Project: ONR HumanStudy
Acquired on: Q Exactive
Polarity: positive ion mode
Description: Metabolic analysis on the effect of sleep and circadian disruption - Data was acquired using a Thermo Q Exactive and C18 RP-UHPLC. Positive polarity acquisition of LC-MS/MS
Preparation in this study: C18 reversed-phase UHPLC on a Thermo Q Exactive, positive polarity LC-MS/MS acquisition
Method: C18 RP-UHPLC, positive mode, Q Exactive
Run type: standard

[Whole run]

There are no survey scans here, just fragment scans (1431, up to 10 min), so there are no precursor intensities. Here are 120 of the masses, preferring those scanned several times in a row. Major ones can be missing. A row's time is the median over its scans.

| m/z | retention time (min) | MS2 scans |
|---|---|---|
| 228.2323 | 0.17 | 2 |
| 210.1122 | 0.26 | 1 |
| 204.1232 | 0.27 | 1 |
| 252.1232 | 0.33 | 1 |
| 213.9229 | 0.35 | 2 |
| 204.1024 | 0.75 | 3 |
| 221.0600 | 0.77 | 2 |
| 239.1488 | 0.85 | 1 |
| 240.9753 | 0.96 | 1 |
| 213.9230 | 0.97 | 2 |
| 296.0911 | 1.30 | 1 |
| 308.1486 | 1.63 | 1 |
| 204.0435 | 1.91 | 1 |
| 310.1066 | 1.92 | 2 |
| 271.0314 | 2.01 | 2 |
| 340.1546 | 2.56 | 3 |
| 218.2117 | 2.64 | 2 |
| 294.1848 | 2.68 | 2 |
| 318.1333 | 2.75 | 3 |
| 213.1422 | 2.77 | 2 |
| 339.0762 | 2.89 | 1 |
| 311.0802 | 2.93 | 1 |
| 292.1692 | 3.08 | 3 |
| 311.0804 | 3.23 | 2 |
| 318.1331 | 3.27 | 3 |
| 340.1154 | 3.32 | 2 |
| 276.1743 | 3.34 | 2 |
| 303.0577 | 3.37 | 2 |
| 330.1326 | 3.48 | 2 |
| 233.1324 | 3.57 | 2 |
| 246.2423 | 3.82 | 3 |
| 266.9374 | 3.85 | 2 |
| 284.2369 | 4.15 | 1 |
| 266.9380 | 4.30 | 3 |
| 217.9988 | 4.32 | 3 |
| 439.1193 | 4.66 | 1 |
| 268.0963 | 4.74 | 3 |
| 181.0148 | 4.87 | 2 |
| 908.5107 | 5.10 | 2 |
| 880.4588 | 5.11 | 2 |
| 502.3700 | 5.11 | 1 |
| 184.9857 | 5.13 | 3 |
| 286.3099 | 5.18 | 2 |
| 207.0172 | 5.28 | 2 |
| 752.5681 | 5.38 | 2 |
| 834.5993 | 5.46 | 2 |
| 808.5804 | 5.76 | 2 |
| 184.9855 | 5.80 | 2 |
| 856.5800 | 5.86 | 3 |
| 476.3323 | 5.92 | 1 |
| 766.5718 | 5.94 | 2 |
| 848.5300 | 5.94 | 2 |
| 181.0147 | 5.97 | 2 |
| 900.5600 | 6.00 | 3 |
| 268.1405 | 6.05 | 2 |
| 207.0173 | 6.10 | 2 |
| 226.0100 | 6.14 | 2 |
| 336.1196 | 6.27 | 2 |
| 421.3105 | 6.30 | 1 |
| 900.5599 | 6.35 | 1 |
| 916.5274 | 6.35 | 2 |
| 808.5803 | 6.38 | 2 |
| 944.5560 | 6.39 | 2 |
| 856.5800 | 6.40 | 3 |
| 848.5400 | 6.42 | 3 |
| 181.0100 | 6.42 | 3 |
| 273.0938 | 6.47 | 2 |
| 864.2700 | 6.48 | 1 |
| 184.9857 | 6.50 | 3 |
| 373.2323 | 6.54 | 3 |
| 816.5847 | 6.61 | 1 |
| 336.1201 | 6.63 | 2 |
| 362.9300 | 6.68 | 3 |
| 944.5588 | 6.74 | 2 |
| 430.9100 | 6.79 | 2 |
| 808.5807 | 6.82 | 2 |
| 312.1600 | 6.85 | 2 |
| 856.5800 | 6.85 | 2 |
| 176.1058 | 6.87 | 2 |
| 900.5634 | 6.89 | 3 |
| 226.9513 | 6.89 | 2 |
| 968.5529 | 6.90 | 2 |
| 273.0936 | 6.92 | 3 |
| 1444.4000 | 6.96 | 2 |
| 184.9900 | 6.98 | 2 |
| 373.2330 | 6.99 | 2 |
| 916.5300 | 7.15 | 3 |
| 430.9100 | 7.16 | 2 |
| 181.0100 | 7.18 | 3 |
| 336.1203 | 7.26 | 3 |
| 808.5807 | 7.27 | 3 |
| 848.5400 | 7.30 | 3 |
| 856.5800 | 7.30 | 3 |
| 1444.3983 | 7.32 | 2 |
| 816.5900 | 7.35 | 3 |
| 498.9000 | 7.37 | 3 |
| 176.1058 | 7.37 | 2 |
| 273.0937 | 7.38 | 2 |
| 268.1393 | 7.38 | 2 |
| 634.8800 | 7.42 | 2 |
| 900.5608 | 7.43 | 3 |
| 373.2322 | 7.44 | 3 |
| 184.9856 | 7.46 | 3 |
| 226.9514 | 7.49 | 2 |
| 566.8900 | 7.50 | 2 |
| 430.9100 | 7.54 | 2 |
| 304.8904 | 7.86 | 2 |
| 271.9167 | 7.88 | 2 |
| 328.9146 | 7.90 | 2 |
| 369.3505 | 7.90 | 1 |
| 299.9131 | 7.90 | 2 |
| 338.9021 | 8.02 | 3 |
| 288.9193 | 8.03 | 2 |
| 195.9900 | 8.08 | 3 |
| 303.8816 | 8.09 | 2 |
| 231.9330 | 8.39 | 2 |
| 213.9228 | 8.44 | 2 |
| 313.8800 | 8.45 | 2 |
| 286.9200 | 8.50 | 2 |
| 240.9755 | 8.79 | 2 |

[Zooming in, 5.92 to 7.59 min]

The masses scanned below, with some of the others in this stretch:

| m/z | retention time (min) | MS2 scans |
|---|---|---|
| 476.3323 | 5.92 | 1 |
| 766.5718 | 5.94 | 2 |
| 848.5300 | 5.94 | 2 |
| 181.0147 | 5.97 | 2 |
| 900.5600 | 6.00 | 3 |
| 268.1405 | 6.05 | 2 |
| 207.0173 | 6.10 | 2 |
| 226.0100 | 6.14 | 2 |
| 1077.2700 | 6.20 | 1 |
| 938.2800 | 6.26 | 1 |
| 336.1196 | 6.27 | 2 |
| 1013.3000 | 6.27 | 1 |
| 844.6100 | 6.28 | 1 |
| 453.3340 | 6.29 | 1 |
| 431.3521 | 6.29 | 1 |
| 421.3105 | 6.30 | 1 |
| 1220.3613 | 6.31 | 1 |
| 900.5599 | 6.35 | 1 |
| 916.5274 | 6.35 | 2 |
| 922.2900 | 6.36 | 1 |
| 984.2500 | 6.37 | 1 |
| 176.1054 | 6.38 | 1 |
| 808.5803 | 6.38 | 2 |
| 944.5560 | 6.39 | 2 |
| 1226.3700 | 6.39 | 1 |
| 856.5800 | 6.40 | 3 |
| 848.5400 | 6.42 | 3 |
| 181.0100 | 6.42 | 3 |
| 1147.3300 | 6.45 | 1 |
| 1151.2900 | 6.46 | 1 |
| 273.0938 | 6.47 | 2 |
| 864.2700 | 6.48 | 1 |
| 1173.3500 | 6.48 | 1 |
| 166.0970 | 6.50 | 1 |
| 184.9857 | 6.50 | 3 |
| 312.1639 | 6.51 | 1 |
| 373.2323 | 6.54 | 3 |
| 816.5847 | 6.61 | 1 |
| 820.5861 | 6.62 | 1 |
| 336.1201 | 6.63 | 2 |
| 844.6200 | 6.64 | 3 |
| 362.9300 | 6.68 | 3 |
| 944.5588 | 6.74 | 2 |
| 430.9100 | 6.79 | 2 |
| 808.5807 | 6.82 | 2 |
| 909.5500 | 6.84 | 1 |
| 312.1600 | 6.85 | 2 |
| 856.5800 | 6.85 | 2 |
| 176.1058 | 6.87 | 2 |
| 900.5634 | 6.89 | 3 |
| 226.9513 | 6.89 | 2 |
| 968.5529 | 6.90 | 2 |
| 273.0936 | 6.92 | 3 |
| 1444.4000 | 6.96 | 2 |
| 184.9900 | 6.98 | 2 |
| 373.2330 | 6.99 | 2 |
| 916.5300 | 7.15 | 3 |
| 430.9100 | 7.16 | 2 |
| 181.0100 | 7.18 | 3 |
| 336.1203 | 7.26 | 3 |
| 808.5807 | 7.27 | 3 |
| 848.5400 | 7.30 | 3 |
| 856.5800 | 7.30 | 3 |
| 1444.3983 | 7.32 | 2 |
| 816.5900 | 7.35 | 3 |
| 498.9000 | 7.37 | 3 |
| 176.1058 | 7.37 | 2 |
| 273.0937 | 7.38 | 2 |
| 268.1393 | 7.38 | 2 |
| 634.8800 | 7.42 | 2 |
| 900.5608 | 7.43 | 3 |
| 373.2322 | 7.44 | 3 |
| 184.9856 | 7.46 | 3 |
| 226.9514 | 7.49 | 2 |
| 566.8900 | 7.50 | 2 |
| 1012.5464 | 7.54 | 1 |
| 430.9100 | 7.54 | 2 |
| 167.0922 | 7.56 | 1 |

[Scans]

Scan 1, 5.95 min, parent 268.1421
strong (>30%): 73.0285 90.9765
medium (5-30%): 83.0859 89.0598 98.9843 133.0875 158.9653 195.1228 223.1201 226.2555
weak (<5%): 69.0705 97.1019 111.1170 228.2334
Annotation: Precursor loses CH3NO to 223.1201.

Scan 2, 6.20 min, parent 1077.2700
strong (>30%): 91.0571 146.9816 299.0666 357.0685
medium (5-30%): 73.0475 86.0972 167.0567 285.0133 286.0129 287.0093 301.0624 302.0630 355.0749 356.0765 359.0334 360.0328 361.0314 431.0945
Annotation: Unassigned.

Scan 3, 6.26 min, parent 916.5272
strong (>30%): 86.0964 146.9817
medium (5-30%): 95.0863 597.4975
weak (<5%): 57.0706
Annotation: Unknown.

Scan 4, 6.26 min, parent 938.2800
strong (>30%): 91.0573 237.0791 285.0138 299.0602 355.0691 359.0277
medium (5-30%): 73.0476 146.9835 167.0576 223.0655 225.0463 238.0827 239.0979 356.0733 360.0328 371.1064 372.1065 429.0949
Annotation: Reads as siloxane background ion.

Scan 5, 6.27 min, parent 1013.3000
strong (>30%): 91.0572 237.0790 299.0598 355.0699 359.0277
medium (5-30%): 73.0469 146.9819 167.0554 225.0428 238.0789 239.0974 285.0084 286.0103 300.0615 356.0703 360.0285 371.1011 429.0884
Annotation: Reads as siloxane background ion.

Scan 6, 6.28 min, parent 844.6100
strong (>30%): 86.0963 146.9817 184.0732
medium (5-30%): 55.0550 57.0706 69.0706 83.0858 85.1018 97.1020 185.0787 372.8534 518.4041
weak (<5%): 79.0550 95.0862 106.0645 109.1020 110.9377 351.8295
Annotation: Unassigned.

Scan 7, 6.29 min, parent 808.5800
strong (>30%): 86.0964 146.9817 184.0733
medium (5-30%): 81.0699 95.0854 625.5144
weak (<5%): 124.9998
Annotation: Ion formula probably C44H84NNaO8P+.
Peak assignments:
146.9817 = C2H5NaO4P+
95.0854 = C7H11+
86.0964 = C5H12N+
81.0699 = C6H9+

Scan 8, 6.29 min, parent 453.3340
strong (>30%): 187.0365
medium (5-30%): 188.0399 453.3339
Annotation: Ion C28H46NaO3+, likely [M+Na]+ of C28H46O3; structure open. This ion alone may not settle the call.
Peak assignments:
453.3339 = C28H46NaO3+ (precursor)
187.0365 = C9H8NaO3+

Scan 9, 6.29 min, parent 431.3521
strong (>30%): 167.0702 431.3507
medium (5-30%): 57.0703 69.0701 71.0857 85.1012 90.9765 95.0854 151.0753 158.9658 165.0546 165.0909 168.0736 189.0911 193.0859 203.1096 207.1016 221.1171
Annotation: Appears at about the same time as scan 8, and together they fit one molecule, C28H46O3, as [M+Na]+ there and [M+H]+ here. The ion is then C28H47O3+.
Candidates for C28H46O3 [M+H]+, with the chance of each:
0.25 CC(=CCC1=C(O)C(C)=C(C)C(=O)C1=O)CCCC(C)CCCC(C)CCCC(C)C
0.19 CC1=C(C)C2=C(CCC(C)(CCCC(C)CCCC(C)CCCC(C)C)O2)C(=O)C1=O
0.03 2-hexadecyl-2,7,8-trimethyl-3,4-dihydrochromene-5,6-dione, CCCCCCCCCCCCCCCCC1(C)CCC2=C(O1)C(C)=C(C)C(=O)C2=O
0.53 other
Peak assignments:
431.3507 = C28H47O3+ (precursor)
221.1171 = C13H17O3+
207.1016 = C12H15O3+
193.0859 = C11H13O3+
189.0911 = C12H13O2+
167.0702 = C9H11O3+
165.0909 = C10H13O2+
165.0546 = C9H9O3+
151.0753 = C9H11O2+
95.0854 = C7H11+
85.1012 = C6H13+
71.0857 = C5H11+
69.0701 = C5H9+
57.0703 = C4H9+

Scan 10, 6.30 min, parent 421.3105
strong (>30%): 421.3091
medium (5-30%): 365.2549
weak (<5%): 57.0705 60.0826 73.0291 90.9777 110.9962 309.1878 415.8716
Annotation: Not annotated.

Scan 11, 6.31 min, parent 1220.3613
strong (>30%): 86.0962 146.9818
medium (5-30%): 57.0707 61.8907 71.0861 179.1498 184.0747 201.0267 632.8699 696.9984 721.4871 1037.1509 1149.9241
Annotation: Reads as siloxane background ion. This scan alone may not settle the call.

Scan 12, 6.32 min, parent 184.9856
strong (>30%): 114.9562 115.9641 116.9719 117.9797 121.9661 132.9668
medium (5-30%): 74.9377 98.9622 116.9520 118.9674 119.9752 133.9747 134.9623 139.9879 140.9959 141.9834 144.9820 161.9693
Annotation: Reads as inorganic or metal-containing ion.

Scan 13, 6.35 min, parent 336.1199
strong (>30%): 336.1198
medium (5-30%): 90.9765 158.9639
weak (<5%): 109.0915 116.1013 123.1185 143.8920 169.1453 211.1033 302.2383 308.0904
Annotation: The ion is C18H19NNaO4+. This ion alone may not settle the call.

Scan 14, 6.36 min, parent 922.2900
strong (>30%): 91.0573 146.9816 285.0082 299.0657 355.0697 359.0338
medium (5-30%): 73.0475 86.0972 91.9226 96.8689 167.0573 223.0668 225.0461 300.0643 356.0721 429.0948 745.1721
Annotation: Reads as siloxane background ion.

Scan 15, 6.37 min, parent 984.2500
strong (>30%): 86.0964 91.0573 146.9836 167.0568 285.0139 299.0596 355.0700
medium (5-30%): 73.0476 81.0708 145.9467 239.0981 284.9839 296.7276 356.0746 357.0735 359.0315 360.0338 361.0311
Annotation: Reads as siloxane background ion. This scan alone may not settle the call.

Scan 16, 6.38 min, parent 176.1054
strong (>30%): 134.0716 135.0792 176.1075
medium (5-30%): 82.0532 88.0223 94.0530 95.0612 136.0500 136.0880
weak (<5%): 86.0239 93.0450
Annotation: Ion formula probably C11H14NO+. This scan alone may not settle the call.

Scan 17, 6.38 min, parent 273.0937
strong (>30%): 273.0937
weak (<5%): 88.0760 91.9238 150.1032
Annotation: Ion formula probably C10H18NaO7+. This ion alone may not settle the call.

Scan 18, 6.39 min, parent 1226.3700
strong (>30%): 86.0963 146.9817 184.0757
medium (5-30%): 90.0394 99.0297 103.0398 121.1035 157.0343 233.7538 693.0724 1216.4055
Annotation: Unknown.

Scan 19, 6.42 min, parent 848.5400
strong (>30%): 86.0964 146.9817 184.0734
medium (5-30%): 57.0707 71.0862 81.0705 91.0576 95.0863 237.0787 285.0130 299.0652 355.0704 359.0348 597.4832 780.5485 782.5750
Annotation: Ion formula probably C45H80NNaO10P+. This ion alone may not settle the call.
Peak assignments:
299.0652 = C11H17NaO6P+
285.0130 = C9H11NaO7P+
237.0787 = C15H11NO2+•
146.9817 = C2H5NaO4P+
95.0863 = C7H11+
86.0964 = C5H12N+
81.0705 = C6H9+
71.0862 = C5H11+
57.0707 = C4H9+

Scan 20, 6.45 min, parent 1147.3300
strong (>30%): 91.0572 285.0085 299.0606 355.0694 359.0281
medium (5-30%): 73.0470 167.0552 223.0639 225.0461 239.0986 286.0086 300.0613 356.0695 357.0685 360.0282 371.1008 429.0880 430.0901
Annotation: Reads as siloxane background ion.

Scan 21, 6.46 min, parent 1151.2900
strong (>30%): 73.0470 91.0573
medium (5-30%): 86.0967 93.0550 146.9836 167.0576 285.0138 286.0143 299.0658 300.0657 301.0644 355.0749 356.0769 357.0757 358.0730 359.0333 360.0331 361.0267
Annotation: Unassigned.

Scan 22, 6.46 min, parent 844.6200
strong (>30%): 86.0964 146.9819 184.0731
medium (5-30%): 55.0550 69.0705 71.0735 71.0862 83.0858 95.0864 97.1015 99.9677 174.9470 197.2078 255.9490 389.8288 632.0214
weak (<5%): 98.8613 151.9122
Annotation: Ion formula probably C48H88NNaO7P+. This ion alone may not settle the call.
Peak assignments:
146.9819 = C2H5NaO4P+
97.1015 = C7H13+
95.0864 = C7H11+
86.0964 = C5H12N+
83.0858 = C6H11+
71.0862 = C5H11+
69.0705 = C5H9+
55.0550 = C4H7+

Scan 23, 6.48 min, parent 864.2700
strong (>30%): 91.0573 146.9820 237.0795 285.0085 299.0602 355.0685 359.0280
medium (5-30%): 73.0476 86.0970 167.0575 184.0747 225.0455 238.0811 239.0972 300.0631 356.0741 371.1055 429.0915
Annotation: Reads as siloxane background ion.

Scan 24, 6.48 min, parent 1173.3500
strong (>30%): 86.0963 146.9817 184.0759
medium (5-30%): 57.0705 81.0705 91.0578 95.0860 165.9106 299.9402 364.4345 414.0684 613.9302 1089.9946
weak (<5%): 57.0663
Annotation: No annotation.

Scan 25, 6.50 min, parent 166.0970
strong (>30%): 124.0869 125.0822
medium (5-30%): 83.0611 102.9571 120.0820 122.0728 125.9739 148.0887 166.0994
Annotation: The ion is C8H12N3O+. This scan alone may not settle the call.

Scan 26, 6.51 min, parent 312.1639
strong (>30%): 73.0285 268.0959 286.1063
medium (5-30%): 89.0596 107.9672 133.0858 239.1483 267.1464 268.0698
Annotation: The ion is C12H26NO8+. This scan alone may not settle the call. Some main peaks are unassigned, so the spectrum may be mixed.

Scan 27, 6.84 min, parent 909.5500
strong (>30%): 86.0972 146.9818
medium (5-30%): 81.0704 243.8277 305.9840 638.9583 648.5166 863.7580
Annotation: Unknown.

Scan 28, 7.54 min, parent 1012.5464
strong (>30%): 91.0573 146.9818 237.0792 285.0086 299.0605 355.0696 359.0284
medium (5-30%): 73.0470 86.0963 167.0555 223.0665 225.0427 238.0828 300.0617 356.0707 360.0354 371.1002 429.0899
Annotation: Reads as siloxane background ion. This scan alone may not settle the call.

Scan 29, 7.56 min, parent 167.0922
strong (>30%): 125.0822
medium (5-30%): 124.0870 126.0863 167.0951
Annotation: Ion C7H11N4O+, likely [M+H]+ of C7H10N4O; structure open. Class: Organonitrogen compounds.
Candidates for C7H10N4O [M+H]+, with the chance of each:
0.06 CC(=O)Nc1nc(C)nc(C)n1 (in silico)
0.05 CC(=O)Nc1nnc(C)c(C)n1 (in silico)
0.04 N-[6-(methylamino)pyrimidin-4-yl]acetamide, CNc1cc(NC(C)=O)ncn1
0.85 other
Peak assignments:
125.0822 = C5H9N4+ loss of C2H2O
124.0870 = C6H10N3+ loss of HNCO

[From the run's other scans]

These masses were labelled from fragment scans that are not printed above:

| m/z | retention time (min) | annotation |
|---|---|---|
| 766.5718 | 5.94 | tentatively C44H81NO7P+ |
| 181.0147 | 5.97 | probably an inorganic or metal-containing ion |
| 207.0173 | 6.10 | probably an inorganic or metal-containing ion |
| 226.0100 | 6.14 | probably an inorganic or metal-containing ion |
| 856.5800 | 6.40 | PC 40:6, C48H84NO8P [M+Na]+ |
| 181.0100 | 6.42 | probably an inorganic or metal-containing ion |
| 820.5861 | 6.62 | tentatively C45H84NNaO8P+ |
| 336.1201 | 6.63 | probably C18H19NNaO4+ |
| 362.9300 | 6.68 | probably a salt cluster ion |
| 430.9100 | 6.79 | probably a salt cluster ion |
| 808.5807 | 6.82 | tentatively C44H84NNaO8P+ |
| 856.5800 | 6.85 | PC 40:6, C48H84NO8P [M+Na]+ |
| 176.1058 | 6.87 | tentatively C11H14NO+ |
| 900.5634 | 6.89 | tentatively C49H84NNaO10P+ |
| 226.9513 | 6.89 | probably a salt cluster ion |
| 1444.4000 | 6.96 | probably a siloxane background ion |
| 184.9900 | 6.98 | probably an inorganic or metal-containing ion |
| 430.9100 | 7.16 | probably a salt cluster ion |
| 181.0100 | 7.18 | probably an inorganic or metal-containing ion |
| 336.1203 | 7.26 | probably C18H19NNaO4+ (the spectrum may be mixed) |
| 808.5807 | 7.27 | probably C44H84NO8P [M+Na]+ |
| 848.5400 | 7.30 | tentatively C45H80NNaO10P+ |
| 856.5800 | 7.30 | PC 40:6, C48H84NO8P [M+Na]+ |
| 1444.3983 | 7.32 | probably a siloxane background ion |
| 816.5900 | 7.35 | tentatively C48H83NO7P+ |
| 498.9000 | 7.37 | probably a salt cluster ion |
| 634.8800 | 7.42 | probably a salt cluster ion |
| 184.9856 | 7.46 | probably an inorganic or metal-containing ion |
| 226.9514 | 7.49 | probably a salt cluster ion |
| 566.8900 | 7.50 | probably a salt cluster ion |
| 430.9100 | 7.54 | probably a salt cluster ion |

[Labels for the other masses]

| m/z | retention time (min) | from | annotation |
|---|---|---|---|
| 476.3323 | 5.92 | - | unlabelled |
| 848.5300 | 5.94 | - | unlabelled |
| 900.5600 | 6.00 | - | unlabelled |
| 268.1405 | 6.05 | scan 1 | unlabelled |
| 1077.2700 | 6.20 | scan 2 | unlabelled |
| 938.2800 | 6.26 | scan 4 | probably a siloxane background ion |
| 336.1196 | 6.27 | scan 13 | probably C18H19NNaO4+ |
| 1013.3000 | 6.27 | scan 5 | probably a siloxane background ion |
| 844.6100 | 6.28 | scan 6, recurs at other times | unlabelled (perhaps background, or a peak's tail) |
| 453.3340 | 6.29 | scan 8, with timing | probably [M+Na]+ of the molecule that gives 431.3521 (C28H46O3) |
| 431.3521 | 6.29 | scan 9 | probably C28H46O3 [M+H]+ |
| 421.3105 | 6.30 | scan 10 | unlabelled |
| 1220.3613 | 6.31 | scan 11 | probably a siloxane background ion |
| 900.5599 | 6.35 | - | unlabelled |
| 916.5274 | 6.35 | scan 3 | unlabelled |
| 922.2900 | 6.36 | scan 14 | probably a siloxane background ion |
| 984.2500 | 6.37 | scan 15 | probably a siloxane background ion |
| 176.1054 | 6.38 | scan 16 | tentatively C11H14NO+ |
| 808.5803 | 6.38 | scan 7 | tentatively C44H84NNaO8P+ |
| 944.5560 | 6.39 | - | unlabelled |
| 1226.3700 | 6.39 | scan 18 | unlabelled |
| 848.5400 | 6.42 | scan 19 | tentatively C45H80NNaO10P+ |
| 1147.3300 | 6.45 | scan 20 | probably a siloxane background ion |
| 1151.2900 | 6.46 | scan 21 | unlabelled |
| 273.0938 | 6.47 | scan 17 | tentatively C10H18NaO7+ |
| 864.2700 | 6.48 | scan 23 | probably a siloxane background ion |
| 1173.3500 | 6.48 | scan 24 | unlabelled |
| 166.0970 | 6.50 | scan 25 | probably C8H12N3O+ |
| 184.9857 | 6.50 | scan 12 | probably an inorganic or metal-containing ion |
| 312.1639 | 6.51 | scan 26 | probably C12H26NO8+ (the spectrum may be mixed) |
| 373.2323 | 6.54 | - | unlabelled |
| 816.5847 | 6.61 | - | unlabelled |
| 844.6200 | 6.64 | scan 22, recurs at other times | tentatively C48H88NNaO7P+ (perhaps background, or a peak's tail) |
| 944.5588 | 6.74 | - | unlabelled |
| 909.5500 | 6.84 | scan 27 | unlabelled |
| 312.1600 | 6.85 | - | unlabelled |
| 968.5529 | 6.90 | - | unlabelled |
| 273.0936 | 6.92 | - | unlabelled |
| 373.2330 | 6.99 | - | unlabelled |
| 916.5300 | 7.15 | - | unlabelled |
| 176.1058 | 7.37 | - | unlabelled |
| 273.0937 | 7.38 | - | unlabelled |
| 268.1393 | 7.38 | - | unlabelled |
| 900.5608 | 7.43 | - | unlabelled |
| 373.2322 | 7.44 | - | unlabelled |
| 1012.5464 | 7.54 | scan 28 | probably a siloxane background ion |
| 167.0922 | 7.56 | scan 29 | probably C7H10N4O [M+H]+ |

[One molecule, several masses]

- At 6.29 min, 2 masses probably come from one molecule, C28H46O3: 431.3521 [M+H]+ and 453.3340 [M+Na]+.